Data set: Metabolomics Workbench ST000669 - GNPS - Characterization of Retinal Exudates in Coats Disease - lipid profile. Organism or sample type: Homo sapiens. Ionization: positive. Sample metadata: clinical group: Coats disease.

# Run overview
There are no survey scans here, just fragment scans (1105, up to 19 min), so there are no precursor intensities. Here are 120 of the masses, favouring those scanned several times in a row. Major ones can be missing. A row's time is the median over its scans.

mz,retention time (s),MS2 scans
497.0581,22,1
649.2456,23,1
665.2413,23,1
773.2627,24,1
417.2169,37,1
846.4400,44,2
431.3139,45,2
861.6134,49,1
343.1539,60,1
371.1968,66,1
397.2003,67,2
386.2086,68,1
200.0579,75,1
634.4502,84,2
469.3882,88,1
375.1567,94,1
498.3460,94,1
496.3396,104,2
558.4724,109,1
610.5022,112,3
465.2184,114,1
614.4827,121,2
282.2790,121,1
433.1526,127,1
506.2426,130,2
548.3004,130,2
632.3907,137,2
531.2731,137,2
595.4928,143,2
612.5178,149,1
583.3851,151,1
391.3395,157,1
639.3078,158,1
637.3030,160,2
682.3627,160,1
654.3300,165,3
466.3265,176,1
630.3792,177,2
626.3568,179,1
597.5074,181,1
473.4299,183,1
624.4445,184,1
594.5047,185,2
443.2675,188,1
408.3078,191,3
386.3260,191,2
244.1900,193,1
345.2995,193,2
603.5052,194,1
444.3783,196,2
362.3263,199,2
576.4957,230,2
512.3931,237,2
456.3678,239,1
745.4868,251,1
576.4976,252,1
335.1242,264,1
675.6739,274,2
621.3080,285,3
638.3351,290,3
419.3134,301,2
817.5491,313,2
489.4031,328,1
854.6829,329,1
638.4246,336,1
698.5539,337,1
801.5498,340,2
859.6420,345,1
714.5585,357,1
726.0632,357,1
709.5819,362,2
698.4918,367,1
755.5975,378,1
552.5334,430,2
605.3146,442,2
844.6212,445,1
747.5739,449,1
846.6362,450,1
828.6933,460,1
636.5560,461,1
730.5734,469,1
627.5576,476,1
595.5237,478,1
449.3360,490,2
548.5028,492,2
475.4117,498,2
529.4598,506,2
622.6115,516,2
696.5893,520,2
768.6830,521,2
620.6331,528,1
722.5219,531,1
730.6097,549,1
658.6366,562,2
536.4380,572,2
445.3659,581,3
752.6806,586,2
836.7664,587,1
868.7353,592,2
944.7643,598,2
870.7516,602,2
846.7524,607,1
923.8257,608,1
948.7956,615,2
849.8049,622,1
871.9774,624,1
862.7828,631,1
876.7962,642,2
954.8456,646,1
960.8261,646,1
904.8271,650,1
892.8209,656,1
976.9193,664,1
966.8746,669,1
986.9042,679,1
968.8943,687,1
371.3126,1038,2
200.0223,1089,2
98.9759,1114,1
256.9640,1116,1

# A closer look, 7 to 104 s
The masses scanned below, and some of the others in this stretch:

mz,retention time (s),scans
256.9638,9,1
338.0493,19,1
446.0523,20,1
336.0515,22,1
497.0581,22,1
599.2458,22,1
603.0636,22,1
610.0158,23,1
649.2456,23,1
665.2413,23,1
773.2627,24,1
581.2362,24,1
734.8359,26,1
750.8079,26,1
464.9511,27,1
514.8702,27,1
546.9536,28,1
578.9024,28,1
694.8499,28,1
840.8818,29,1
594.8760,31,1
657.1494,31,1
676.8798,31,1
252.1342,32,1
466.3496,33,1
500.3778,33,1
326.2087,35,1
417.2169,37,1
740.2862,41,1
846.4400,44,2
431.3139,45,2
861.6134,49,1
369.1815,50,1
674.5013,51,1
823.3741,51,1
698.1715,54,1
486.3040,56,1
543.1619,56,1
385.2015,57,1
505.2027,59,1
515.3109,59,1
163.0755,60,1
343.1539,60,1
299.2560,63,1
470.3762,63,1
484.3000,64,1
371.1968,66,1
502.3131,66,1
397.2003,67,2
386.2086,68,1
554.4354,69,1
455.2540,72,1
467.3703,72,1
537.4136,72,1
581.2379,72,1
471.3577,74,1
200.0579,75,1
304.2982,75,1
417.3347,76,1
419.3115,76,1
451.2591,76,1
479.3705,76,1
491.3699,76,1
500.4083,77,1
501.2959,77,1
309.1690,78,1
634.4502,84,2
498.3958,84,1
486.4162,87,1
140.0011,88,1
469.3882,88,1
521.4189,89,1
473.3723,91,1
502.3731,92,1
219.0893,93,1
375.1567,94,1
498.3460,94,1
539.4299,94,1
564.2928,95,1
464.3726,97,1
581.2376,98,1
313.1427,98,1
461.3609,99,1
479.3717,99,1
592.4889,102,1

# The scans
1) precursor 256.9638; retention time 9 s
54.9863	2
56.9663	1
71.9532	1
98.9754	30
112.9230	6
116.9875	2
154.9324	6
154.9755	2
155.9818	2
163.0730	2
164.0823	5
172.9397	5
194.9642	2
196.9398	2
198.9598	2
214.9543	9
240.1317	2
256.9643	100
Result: Likely inorganic or metal-containing ion.

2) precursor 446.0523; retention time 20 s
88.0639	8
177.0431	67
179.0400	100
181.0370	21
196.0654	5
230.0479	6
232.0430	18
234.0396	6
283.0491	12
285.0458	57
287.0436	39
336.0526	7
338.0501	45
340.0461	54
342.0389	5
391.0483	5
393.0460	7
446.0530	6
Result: Tentative formulas, best first: C12H20N3O11S2+ 0.09. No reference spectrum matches.

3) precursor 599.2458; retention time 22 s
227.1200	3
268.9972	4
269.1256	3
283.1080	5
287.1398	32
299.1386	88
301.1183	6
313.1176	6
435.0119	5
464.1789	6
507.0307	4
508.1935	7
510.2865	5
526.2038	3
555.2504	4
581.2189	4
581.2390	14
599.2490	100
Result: Ion C33H35N4O7+, likely [M+H]+ of C33H34N4O7; structure open. Likely class: Tetrapyrroles and derivatives.
Assigned peaks:
  m/z 599.2490 precursor
  m/z 581.2390 C33H33N4O6+ (loss of H2O)
  m/z 313.1176 C17H17N2O4+
  m/z 301.1183 C16H17N2O4+
  m/z 299.1386 C17H19N2O3+
  m/z 287.1398 C16H19N2O3+
  m/z 283.1080 C16H15N2O3+

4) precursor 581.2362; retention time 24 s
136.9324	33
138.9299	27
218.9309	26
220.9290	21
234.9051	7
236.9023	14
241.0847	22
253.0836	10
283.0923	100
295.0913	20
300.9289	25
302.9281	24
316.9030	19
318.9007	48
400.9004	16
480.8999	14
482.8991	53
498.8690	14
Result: Ion formula C33H33N4O6+; adduct and structure open. Another ion of the same compound would help confirm this.

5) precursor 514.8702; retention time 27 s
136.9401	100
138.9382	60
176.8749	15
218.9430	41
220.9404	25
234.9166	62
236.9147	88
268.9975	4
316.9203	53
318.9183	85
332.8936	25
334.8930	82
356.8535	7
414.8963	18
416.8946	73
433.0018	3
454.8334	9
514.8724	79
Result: Likely inorganic or metal-containing ion.

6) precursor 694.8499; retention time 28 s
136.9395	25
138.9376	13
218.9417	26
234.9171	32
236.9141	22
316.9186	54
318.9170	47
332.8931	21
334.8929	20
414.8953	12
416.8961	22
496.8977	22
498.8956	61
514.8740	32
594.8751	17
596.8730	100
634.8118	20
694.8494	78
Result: Likely inorganic or metal-containing ion.

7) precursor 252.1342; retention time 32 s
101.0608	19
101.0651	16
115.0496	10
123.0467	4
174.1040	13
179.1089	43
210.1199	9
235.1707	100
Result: Low-mass fragments fit 115.0496 C4H7N2O2+, 101.0608 C5H9O2+. No confident formula. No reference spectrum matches.

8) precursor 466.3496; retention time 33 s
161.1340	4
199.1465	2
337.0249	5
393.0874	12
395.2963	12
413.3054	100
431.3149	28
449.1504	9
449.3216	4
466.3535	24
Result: Ion C27H48NO5+, likely [M+NH4]+ of C27H44O5; structure open. Likely class: Steroids and steroid derivatives.
Assigned peaks:
  m/z 466.3535 precursor
  m/z 431.3149 C27H43O4+ (loss of H2O + NH3)
  m/z 413.3054 C27H41O3+ (loss of 2 H2O + NH3)
  m/z 395.2963 C27H39O2+

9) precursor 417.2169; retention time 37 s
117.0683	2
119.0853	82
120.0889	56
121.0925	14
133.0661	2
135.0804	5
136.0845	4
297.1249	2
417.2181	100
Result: Tentative formulas, best first: C26H29N2O3+ 0.17. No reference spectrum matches.

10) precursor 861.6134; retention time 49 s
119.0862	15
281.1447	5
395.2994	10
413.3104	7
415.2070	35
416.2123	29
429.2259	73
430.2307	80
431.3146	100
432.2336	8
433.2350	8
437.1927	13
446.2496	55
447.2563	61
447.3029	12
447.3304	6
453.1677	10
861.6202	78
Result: Best ion formula, uncertain: C54H85O8+. Another ion of the same compound would help confirm this.
Assigned peaks:
  m/z 861.6202 precursor
  m/z 447.3029 C34H39+
  m/z 447.2563 C29H35O4+
  m/z 433.2350 C28H33O4+
  m/z 431.3146 C27H43O4+
  m/z 429.2259 C25H33O6+
  m/z 415.2070 C31H27O+
  m/z 395.2994 C20H43O7+
  m/z 119.0862 C9H11+

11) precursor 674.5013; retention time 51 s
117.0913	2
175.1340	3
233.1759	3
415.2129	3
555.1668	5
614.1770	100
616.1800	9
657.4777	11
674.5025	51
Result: Best ion formula, uncertain: C33H72NO12+. Some main peaks are unassigned, so the spectrum may be mixed.

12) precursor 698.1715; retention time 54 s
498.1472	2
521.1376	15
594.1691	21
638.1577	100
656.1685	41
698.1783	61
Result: Losses from the precursor: C2H2O to 656.1685, C2H4O2 to 638.1577. No confident formula. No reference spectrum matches.

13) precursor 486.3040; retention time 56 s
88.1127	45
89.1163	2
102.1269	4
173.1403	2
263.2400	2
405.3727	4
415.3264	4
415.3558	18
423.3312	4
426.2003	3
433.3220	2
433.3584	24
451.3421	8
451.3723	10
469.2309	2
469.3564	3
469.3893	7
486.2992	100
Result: Low-mass fragments fit 102.1269 C6H16N+, 88.1127 C5H14N+. No confident formula. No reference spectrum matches.

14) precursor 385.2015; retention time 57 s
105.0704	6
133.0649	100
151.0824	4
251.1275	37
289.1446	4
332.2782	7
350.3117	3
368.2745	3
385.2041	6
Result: Ion C23H29O5+, likely [M+H]+ of C23H28O5; structure open.
Assigned peaks:
  m/z 385.2041 precursor
  m/z 251.1275 C14H19O4+
  m/z 133.0649 C9H9O+
  m/z 105.0704 C8H9+

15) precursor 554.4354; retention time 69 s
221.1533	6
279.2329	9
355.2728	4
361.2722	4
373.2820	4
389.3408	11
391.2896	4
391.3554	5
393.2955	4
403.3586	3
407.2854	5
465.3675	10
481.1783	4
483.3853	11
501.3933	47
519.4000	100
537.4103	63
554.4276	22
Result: Losses from the precursor: NH3 to 537.4103, H2O + NH3 to 519.4000. No confident formula. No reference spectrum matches.

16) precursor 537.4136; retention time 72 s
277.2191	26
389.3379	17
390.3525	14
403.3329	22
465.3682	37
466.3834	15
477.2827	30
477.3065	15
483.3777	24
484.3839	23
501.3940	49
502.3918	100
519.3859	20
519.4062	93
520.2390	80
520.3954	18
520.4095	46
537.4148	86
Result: Losses from the precursor: H2O to 519.4062, 2 H2O to 501.3940. No confident formula. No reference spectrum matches.

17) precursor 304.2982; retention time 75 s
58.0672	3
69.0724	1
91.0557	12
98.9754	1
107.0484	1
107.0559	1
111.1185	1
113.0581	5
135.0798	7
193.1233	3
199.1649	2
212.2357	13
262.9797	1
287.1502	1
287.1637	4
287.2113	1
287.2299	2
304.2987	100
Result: [M]+ of C21H38N; probably Benzododecinium, CCCCCCCCCCCC[N+](C)(C)Cc1ccccc1 or a near isomer.

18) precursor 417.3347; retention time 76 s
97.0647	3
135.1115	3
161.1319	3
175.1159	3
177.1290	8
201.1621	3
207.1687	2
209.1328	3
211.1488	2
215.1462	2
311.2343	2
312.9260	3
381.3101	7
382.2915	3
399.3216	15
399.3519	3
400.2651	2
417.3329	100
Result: Best ion formula, uncertain: C27H45O3+.

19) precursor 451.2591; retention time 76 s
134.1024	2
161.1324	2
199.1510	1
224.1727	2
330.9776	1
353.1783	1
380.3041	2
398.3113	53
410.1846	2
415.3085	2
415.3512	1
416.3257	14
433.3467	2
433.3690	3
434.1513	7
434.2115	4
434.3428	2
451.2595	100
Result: Ion formula C27H40KO3+; adduct and structure open. Another ion of the same compound would help confirm this.

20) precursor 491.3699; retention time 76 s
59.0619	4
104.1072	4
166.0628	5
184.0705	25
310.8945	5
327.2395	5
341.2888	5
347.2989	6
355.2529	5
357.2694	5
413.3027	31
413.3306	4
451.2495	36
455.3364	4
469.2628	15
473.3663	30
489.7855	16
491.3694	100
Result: Low-mass fragments fit 104.1072 C5H14NO+, 59.0619 C2H7N2+. No confident formula. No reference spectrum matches.

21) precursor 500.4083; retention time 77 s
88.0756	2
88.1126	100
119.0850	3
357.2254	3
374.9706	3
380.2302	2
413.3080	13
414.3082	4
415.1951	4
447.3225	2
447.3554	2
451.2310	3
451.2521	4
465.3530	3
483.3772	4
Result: Tentative formulas, best first: C32H54NO3+ 0.58. Under C32H54NO3+: assigned product ions: 413.3080 C27H41O3+, 88.1126 C5H14N+. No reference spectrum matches.

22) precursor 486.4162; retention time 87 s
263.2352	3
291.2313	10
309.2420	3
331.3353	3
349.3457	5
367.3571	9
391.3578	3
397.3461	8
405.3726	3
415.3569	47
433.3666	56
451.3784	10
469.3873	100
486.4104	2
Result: Tentative formulas, best first: C28H56NO5+ 0.69. The first would be C28H52O5 as [M+NH4]+. Under C28H56NO5+: fragment formulas: 469.3873 C28H53O5+, 451.3784 C28H51O4+, 433.3666 C28H49O3+, 415.3569 C28H47O2+, 397.3461 C28H45O+, 367.3571 C24H47O2+, 349.3457 C24H45O+. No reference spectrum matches.

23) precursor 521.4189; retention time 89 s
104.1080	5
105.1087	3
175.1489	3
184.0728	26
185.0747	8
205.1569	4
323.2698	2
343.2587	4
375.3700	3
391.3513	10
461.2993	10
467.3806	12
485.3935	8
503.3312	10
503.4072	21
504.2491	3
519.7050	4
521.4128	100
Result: Low-mass fragments fit 104.1080 C5H14NO+. Possible markers: 104.1080 (choline). No confident formula. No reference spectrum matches.

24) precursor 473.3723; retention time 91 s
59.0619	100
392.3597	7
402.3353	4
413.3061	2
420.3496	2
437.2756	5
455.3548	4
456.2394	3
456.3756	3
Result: Low-mass fragments fit 59.0619 C2H7N2+. Tentative formulas, best first: C29H49N2O3+ 0.23. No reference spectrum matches.

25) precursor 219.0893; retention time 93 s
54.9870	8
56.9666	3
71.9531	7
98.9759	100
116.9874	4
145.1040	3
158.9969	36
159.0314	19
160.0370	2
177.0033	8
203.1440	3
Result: Likely metal adduct ion.

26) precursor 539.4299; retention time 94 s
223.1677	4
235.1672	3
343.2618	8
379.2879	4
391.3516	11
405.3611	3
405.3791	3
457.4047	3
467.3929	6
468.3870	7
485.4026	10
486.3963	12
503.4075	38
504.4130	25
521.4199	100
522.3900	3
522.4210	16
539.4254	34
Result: Ion C32H59O6+, likely [M+H]+ of C32H58O6; structure open.
Assigned peaks:
  m/z 539.4254 precursor
  m/z 521.4199 C32H57O5+ (loss of H2O)
  m/z 503.4075 C32H55O4+ (loss of 2 H2O)
  m/z 485.4026 C32H53O3+ (loss of 3 H2O)
  m/z 467.3929 C32H51O2+
  m/z 379.2879 C23H39O4+
Ranked candidates for C32H58O6 [M+H]+:
  13,20-dioxodotriacontanedioic acid, O=C(O)CCCCCCCCCCCC(=O)CCCCCCC(=O)CCCCCCCCCCCC(=O)O, p=0.11
  something else, p=0.89

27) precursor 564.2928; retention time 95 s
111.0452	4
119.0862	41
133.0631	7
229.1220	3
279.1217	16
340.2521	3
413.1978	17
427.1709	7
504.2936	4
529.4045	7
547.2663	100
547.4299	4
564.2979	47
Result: Best ion formula, uncertain: C33H42NO7+.
Assigned peaks:
  m/z 564.2979 precursor
  m/z 547.2663 C33H39O7+ (loss of NH3)
  m/z 413.1978 C24H29O6+
  m/z 279.1217 C15H19O5+
  m/z 119.0862 C9H11+

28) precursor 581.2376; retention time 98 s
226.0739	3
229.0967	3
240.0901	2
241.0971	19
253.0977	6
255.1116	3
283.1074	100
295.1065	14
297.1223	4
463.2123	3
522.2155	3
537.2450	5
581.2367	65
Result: Best ion formula, uncertain: C33H33N4O6+.
Assigned peaks:
  m/z 581.2367 precursor
  m/z 283.1074 C16H15N2O3+
  m/z 253.0977 C15H13N2O2+
  m/z 241.0971 C14H13N2O2+

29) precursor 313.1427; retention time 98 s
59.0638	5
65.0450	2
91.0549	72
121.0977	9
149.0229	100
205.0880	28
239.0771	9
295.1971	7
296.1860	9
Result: [M+H]+ of C19H20O4; probably Benzyl butyl phthalate, CCCCOC(=O)c1ccccc1C(=O)OCc1ccccc1 or a near isomer. Likely class: Benzene and substituted derivatives.
Assigned peaks:
  m/z 205.0880 C12H13O3+
  m/z 149.0229 C8H5O3+
  m/z 91.0549 C7H7+
Ranked candidates for C19H20O4 [M+H]+:
  Benzyl butyl phthalate, CCCCOC(=O)c1ccccc1C(=O)OCc1ccccc1, p=0.44
  something else, p=0.56

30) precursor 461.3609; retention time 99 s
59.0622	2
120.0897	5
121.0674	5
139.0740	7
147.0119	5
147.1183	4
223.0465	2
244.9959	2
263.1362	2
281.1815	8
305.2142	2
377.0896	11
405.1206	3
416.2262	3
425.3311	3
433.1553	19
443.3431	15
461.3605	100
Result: Best ion formula, uncertain: C29H49O4+. Another ion of the same compound would help confirm this.

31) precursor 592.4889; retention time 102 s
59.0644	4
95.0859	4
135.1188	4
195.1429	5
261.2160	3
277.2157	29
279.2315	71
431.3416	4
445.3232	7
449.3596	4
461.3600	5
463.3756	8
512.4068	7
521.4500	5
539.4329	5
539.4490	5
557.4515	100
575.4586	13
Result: Ion C36H66NO5+, likely [M+NH4]+ of C36H62O5; structure open.

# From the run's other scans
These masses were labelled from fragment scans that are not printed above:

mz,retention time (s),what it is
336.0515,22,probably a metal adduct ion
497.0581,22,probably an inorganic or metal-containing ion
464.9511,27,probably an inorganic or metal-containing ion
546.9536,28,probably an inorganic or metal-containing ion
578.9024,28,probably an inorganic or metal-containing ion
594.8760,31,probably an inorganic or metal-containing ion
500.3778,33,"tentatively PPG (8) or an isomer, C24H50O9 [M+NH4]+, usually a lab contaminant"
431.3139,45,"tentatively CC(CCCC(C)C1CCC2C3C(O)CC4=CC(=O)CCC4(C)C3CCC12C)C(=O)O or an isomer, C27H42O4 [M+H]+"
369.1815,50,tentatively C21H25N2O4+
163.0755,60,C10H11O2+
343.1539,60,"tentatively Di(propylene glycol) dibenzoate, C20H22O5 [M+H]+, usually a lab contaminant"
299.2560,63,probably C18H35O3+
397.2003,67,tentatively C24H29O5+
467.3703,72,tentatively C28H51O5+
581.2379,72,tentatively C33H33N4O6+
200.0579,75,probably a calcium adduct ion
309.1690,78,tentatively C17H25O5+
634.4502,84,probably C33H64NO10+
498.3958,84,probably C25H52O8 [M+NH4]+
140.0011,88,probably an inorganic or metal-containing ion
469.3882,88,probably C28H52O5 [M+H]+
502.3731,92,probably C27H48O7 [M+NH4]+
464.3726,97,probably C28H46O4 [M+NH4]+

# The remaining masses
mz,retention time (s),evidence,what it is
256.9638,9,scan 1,probably an inorganic or metal-containing ion
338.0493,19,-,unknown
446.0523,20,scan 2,unknown
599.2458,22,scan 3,probably C33H34N4O7 [M+H]+
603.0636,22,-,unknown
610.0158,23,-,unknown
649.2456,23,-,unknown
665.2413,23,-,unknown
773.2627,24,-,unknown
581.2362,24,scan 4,probably C33H33N4O6+
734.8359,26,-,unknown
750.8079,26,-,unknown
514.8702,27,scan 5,probably an inorganic or metal-containing ion
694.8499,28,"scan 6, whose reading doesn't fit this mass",unknown
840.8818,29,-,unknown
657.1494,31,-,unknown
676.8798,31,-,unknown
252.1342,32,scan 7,unknown
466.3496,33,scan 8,probably C27H44O5 [M+NH4]+
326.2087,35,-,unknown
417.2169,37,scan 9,unknown
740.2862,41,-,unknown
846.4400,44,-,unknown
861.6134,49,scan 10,tentatively C54H85O8+
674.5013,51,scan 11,tentatively C33H72NO12+ (the spectrum may be mixed)
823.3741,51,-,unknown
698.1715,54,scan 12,unknown
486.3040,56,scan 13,unknown
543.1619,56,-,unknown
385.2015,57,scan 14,probably C23H28O5 [M+H]+
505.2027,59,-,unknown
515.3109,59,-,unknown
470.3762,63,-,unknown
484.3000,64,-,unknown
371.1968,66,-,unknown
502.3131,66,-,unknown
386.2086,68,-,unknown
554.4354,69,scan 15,unknown
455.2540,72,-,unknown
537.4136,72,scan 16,unknown
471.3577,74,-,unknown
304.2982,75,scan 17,"likely Benzododecinium or an isomer, C21H38N [M]+, usually a lab contaminant"
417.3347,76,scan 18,tentatively C27H45O3+
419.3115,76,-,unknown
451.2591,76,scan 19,probably C27H40KO3+
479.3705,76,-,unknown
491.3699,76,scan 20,unknown
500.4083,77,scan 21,unknown
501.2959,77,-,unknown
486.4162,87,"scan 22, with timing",probably [M+NH4]+ of the molecule that gives 469.3882 (C28H52O5)
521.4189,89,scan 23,unknown
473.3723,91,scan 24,unknown
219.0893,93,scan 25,probably a metal adduct ion
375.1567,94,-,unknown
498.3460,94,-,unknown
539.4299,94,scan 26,probably C32H58O6 [M+H]+
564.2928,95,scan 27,tentatively C33H42NO7+
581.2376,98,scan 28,tentatively C33H33N4O6+
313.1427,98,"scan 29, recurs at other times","likely Benzyl butyl phthalate or an isomer, C19H20O4 [M+H]+, usually a lab contaminant (perhaps background, or a peak's tail)"
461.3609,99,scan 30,tentatively C29H49O4+
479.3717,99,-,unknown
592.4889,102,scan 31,probably C36H62O5 [M+NH4]+

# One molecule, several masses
- At 88 s, 2 masses probably come from one molecule, C28H52O5: 469.3882 [M+H]+ and 486.4162 [M+NH4]+.